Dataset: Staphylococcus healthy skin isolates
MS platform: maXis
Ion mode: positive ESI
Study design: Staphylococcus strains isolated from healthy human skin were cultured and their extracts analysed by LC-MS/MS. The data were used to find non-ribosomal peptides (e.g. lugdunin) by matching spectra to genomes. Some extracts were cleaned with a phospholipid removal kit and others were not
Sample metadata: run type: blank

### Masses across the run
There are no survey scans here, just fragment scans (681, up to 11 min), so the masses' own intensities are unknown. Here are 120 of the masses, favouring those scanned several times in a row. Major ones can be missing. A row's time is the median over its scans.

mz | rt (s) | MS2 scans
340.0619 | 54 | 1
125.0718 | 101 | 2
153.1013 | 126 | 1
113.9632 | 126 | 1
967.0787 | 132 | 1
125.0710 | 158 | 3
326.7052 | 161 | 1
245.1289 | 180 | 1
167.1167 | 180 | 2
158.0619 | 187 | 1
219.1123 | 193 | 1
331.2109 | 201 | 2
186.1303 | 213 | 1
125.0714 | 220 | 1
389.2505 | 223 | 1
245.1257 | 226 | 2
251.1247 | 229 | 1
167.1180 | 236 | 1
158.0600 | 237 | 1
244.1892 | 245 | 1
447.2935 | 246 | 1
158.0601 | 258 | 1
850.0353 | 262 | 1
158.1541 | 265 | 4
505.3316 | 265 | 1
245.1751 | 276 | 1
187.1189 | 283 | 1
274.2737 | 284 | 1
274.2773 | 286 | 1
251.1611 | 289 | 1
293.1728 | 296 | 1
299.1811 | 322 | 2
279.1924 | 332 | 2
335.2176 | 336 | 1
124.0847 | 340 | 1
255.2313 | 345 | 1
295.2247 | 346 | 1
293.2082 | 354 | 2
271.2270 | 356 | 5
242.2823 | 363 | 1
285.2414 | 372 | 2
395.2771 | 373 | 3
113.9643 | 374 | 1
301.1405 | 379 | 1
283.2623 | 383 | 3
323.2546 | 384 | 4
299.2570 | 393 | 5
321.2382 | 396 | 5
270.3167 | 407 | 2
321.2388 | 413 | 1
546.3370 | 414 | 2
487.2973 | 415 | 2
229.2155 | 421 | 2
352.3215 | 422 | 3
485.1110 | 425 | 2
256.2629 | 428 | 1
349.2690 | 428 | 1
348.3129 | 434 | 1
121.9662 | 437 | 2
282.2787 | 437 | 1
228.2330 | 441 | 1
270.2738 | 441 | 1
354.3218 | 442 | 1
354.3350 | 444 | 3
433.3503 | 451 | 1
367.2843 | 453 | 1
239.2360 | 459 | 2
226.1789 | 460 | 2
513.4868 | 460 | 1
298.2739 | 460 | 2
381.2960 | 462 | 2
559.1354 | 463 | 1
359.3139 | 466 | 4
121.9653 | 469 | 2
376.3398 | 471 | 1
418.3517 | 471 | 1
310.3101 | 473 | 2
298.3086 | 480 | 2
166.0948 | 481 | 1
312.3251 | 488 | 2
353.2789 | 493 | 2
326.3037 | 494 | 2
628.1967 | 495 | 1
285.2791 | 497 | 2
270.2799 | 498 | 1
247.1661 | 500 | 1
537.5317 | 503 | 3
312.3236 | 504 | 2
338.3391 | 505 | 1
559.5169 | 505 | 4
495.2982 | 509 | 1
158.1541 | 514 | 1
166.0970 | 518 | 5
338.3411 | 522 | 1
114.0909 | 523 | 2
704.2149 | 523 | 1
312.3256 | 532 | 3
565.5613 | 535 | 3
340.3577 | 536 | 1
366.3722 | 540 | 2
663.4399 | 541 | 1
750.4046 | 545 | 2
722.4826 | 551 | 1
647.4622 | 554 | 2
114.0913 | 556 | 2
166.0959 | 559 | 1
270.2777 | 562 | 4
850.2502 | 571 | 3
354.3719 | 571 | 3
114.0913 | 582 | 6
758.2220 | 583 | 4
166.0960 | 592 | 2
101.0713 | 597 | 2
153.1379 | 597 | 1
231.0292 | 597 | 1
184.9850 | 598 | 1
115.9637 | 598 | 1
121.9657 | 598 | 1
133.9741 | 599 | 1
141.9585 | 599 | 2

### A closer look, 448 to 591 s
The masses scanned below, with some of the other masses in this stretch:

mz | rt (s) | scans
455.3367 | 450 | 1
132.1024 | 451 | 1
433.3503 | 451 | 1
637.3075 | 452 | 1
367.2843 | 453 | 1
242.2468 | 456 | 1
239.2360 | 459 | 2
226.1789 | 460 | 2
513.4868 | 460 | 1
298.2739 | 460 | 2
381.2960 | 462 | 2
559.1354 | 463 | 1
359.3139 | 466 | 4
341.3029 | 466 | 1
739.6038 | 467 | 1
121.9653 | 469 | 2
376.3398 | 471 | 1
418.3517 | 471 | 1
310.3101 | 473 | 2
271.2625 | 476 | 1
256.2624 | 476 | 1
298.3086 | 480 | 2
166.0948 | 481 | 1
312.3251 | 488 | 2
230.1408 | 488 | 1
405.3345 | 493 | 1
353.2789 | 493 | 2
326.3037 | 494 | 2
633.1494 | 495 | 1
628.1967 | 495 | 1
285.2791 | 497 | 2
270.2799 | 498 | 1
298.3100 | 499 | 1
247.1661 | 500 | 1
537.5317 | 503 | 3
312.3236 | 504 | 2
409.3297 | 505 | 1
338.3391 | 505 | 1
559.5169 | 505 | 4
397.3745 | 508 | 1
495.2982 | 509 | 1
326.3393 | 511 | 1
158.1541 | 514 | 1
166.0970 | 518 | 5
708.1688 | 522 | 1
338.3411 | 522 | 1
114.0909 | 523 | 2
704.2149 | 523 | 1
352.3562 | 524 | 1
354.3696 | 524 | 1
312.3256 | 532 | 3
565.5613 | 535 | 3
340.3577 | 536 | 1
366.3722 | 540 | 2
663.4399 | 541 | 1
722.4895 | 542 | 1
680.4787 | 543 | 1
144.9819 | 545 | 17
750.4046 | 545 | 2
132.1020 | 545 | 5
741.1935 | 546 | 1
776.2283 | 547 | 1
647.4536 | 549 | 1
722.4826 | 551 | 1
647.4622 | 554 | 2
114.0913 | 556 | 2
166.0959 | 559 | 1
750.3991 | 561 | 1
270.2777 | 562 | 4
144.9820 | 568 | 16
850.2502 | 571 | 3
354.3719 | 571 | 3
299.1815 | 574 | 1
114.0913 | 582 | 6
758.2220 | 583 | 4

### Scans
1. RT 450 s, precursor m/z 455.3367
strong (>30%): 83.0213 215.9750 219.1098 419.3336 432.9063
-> Ion formula probably C24H48NaO6+. Another ion of the same compound would help confirm this.

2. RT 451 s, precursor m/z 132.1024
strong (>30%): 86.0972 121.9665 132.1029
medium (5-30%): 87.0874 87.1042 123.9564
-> Ion formula C6H14NO2+; adduct and structure open. A better scan would help confirm this.

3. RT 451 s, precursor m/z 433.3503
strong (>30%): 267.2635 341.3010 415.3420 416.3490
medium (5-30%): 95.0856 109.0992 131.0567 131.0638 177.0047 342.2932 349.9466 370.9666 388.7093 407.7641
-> Likely formula C24H48O6 ([M+H]+, ion C24H49O6+). A better scan would help confirm this. (p = 0.71).
Annotated peaks: m/z 415.3420 C24H47O5+ (loss of H2O) | m/z 341.3010 C21H41O3+ (loss of C3H8O3) | m/z 109.0992 C8H13+ | m/z 95.0856 C7H11+
Possible structures for C24H48O6 [M+H]+ (probability): 3-(2,3-Dihydroxypropoxy)-2-hydroxypropyl stearate, CCCCCCCCCCCCCCCCCC(=O)OCC(O)COCC(O)CO, p=0.31 | CC(C)CCCCCCCCCCCCCCC(=O)OCC(O)COCC(O)CO, p=0.06 | [2-(2,3-dihydroxypropoxy)-3-hydroxypropyl] octadecanoate, CCCCCCCCCCCCCCCCCC(=O)OCC(CO)OCC(O)CO, p=0.06 | none of these, p=0.57

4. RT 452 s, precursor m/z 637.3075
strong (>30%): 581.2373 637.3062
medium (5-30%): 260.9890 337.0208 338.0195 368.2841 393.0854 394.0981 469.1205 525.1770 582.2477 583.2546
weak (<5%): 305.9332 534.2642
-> No confident formula. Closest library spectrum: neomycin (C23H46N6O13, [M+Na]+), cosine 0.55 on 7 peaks; too weak to name it.

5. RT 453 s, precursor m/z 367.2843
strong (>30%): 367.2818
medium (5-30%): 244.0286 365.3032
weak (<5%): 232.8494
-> Ion formula probably C20H40NaO4+. Another ion of the same compound would help confirm this.

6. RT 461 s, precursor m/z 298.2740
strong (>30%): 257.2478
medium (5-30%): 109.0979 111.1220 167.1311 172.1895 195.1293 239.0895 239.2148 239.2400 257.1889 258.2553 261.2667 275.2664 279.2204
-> Ion formula C18H36NO2+; adduct and structure open. (p = 0.95).
Annotated peaks: m/z 257.2478 C16H33O2+ (loss of C2H3N)

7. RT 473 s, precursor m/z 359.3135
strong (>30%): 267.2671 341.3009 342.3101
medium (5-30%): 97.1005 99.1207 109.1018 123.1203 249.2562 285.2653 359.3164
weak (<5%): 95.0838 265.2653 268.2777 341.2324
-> Ion formula C21H43O4+; adduct and structure open. (p = 1.00). Class: Glycerolipids.
Annotated peaks: m/z 359.3164 C21H43O4+ (precursor) | m/z 341.3009 C21H41O3+ (loss of H2O) | m/z 267.2671 C18H35O+ (loss of C3H8O3) | m/z 249.2562 C18H33+ | m/z 109.1018 C8H13+ | m/z 97.1005 C7H13+ | m/z 95.0838 C7H11+

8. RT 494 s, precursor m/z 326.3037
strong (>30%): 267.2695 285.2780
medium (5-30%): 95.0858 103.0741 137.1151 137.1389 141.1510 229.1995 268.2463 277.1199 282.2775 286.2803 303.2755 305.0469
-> Ion formula C20H40NO2+; adduct and structure open. (p = 0.99).
Annotated peaks: m/z 285.2780 C18H37O2+ (loss of C2H3N) | m/z 282.2775 C18H36NO+ (loss of C2H4O) | m/z 267.2695 C18H35O+ (loss of C2H5NO) | m/z 103.0741 C5H11O2+ | m/z 95.0858 C7H11+

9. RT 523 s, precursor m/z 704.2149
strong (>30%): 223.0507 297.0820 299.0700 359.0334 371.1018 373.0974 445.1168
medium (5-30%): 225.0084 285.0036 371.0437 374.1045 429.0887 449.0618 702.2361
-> Candidate ion formulas, none certain: C26H43NO19P+, score 0.09. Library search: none.

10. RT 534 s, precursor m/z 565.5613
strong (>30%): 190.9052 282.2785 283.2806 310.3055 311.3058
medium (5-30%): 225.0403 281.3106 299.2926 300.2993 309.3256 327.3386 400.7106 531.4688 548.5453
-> Ion formula C36H73N2O2+; adduct and structure open. A better scan would help confirm this.

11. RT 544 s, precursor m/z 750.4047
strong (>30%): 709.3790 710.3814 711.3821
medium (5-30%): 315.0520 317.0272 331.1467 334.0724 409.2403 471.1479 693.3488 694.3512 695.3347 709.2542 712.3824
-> Candidate ion formulas, none certain: C39H60NO13+, score 0.12. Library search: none.

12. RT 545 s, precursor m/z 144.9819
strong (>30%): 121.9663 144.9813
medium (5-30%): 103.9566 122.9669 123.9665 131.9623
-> Likely inorganic or metal-containing ion. (p = 0.80)

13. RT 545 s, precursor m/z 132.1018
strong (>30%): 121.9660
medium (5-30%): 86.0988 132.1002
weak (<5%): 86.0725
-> Ion formula C6H14NO2+; adduct and structure open. Much of the strong signal is not assigned to this ion.

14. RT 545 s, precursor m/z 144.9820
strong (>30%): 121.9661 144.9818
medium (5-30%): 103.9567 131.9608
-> Likely inorganic or metal-containing ion. (p = 0.80)

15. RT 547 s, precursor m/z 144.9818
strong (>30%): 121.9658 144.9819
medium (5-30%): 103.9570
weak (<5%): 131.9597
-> Ion formula C5H2N2NaS+; adduct and structure open. A better scan would help confirm this. Much of the strong signal is not assigned to this ion.

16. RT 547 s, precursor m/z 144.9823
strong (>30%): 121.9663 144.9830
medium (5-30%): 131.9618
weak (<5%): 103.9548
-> Reads as chromium adduct ion (CrC2H7NO3+). (p = 0.86)

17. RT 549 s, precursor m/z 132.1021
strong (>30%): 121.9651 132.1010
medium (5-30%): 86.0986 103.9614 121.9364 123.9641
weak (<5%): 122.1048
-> Ion formula C6H14NO2+; adduct and structure open. A better scan would help confirm this. Much of the strong signal is not assigned to this ion.

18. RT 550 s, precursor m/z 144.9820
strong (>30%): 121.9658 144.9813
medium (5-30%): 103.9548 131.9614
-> Reads as chromium adduct ion (CrC2H7NO3+). (p = 0.86)

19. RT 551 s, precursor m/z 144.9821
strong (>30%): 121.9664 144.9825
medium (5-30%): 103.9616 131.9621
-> Reads as chromium adduct ion (CrC2H7NO3+). (p = 0.86)

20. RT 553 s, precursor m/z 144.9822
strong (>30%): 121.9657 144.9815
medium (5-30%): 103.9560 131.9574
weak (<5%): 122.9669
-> Ion formula probably C5H2N2NaS+. A better scan would help confirm this. Much of the strong signal is not assigned to this ion.

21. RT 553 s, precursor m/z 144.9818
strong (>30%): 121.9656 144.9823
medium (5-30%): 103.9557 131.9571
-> Ion formula probably C5H2N2NaS+. A better scan would help confirm this. Much of the strong signal is not assigned to this ion.

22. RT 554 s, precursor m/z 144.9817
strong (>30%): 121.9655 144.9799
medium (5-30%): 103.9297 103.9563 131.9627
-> Likely inorganic or metal-containing ion. (p = 0.80)

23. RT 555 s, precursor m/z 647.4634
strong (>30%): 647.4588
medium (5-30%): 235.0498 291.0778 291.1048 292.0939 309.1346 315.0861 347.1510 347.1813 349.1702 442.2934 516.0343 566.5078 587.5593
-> Candidate ion formulas, none certain: C35H68O8P+, score 0.14. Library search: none.

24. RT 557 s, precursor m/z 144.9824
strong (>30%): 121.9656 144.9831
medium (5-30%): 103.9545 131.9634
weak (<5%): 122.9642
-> Ion formula probably C5H2N2NaS+. A better scan would help confirm this. Much of the strong signal is not assigned to this ion.

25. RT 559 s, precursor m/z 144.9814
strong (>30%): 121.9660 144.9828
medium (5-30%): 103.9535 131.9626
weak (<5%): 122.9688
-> Likely inorganic or metal-containing ion. (p = 0.80)

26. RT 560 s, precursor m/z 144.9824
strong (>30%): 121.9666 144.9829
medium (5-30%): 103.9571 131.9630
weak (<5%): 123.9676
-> Ion formula probably C5H2N2NaS+. A better scan would help confirm this. Much of the strong signal is not assigned to this ion.

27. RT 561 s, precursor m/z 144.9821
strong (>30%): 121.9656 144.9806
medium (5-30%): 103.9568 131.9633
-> Reads as chromium adduct ion (CrC2H7NO3+). (p = 0.86)

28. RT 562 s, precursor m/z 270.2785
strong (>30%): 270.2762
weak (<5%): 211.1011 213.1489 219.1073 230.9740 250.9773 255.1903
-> Ion formula probably C17H36NO+. A better scan would help confirm this.

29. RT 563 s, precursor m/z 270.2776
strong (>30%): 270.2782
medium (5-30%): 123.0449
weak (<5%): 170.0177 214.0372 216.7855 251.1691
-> Ion formula probably C17H36NO+. A better scan would help confirm this.

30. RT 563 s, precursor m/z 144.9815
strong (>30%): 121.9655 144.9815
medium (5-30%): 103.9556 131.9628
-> Likely inorganic or metal-containing ion. (p = 0.80)

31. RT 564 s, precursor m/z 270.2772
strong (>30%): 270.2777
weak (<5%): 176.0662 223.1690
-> Ion formula probably C17H36NO+. A better scan would help confirm this.

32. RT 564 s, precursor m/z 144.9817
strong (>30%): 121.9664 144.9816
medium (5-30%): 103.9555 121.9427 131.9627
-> Likely inorganic or metal-containing ion. (p = 0.80)

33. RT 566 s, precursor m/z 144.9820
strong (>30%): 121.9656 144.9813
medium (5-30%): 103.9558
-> Likely inorganic or metal-containing ion. (p = 0.80)

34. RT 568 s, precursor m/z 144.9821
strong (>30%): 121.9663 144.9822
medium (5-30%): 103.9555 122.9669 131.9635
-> Reads as chromium adduct ion (CrC2H7NO3+). (p = 0.86)

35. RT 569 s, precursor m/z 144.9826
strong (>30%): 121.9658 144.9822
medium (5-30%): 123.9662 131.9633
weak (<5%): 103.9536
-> Ion formula C5H2N2NaS+; adduct and structure open. A better scan would help confirm this.

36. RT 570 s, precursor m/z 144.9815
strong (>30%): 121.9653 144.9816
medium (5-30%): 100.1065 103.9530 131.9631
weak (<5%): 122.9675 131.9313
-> Likely inorganic or metal-containing ion. (p = 0.80)

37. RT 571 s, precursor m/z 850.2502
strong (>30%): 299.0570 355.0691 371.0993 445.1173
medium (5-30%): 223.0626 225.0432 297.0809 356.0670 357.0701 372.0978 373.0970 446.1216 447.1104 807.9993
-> Likely siloxane background ion. (p = 0.95)

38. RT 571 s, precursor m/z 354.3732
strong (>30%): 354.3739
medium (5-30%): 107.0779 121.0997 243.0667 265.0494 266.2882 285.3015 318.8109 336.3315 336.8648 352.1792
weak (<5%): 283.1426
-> Ion formula probably C23H48NO+. A better scan would help confirm this.

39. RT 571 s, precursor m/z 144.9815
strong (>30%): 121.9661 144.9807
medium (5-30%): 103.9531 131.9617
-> Likely inorganic or metal-containing ion. (p = 0.80)

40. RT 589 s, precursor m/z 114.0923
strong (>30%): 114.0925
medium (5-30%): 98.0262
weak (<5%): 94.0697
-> Ion formula probably C6H12NO+. Another ion of the same compound would help confirm this.

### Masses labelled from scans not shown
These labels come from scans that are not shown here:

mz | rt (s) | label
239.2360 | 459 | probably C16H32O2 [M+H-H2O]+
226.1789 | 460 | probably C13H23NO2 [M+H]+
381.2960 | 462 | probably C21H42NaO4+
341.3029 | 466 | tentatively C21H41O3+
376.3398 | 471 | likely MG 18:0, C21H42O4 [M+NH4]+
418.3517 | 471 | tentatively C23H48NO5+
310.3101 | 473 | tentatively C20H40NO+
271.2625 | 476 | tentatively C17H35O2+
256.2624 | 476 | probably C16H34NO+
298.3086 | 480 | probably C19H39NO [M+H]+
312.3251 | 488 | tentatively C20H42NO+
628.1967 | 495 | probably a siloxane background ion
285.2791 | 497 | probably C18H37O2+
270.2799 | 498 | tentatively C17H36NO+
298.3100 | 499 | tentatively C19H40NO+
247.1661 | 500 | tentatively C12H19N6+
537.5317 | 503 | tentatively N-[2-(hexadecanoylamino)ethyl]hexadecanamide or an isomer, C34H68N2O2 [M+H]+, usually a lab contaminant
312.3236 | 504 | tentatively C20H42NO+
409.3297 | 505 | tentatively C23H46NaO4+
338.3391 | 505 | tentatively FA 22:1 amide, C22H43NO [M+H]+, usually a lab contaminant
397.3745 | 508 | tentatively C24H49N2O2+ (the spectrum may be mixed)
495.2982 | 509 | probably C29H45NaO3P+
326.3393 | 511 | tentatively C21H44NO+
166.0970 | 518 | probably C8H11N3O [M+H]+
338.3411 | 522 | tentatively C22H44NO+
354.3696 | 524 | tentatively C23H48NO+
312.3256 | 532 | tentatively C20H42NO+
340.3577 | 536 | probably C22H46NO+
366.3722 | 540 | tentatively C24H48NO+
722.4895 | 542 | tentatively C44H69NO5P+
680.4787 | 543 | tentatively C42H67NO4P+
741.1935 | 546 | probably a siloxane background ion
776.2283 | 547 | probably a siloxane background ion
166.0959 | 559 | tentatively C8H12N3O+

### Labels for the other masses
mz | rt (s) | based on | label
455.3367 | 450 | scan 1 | tentatively C24H48NaO6+
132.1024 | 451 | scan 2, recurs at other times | probably C6H14NO2+ (perhaps background, or a peak's tail)
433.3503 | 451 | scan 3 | probably C24H48O6 [M+H]+
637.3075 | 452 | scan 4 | unlabelled
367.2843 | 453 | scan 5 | tentatively C20H40NaO4+
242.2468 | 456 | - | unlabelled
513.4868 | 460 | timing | probably [2M+H]+ of the molecule that gives 239.2360 (C16H32O2)
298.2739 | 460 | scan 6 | C18H36NO2+
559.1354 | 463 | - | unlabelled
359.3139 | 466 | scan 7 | C21H43O4+
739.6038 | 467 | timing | probably [2M+Na]+ of the molecule that gives 376.3398 (likely MG 18:0)
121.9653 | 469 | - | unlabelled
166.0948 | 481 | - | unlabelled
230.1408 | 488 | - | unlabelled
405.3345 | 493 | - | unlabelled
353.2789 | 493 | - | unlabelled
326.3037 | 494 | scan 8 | C20H40NO2+
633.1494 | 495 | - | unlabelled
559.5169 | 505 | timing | probably [M+Na]+ of the molecule that gives 537.5317 (tentatively N-[2-(hexadecanoylamino)ethyl]hexadecanamide or an isomer), usually a lab contaminant
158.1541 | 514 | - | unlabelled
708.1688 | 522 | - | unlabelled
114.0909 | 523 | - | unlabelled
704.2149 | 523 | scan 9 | unlabelled
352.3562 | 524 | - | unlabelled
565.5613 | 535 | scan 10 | probably C36H73N2O2+
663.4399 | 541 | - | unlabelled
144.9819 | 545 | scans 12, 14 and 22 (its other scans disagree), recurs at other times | probably an inorganic or metal-containing ion (perhaps background, or a peak's tail)
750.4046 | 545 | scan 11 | unlabelled
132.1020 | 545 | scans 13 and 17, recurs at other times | probably C6H14NO2+ (the spectrum may be mixed) (perhaps background, or a peak's tail)
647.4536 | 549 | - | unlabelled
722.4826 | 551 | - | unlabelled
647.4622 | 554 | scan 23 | unlabelled
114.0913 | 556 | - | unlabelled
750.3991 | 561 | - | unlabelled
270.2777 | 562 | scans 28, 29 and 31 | tentatively C17H36NO+
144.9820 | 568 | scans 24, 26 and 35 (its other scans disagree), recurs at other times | tentatively C5H2N2NaS+ (the spectrum may be mixed) (perhaps background, or a peak's tail)
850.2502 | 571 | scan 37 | probably a siloxane background ion
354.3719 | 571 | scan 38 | tentatively C23H48NO+
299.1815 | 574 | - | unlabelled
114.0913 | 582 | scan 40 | tentatively C6H12NO+
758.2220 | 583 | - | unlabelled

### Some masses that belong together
- At 459 s, 2 masses probably come from one molecule, C16H32O2: 239.2360 [M+H-H2O]+ and 513.4868 [2M+H]+.
- At 471 s, 2 masses probably come from one molecule, likely MG 18:0 (C21H42O4): 376.3398 [M+NH4]+ and 739.6038 [2M+Na]+.
- At 503 s, 2 masses probably come from one molecule, tentatively N-[2-(hexadecanoylamino)ethyl]hexadecanamide or an isomer (C34H68N2O2), usually a lab contaminant: 537.5317 [M+H]+ and 559.5169 [M+Na]+.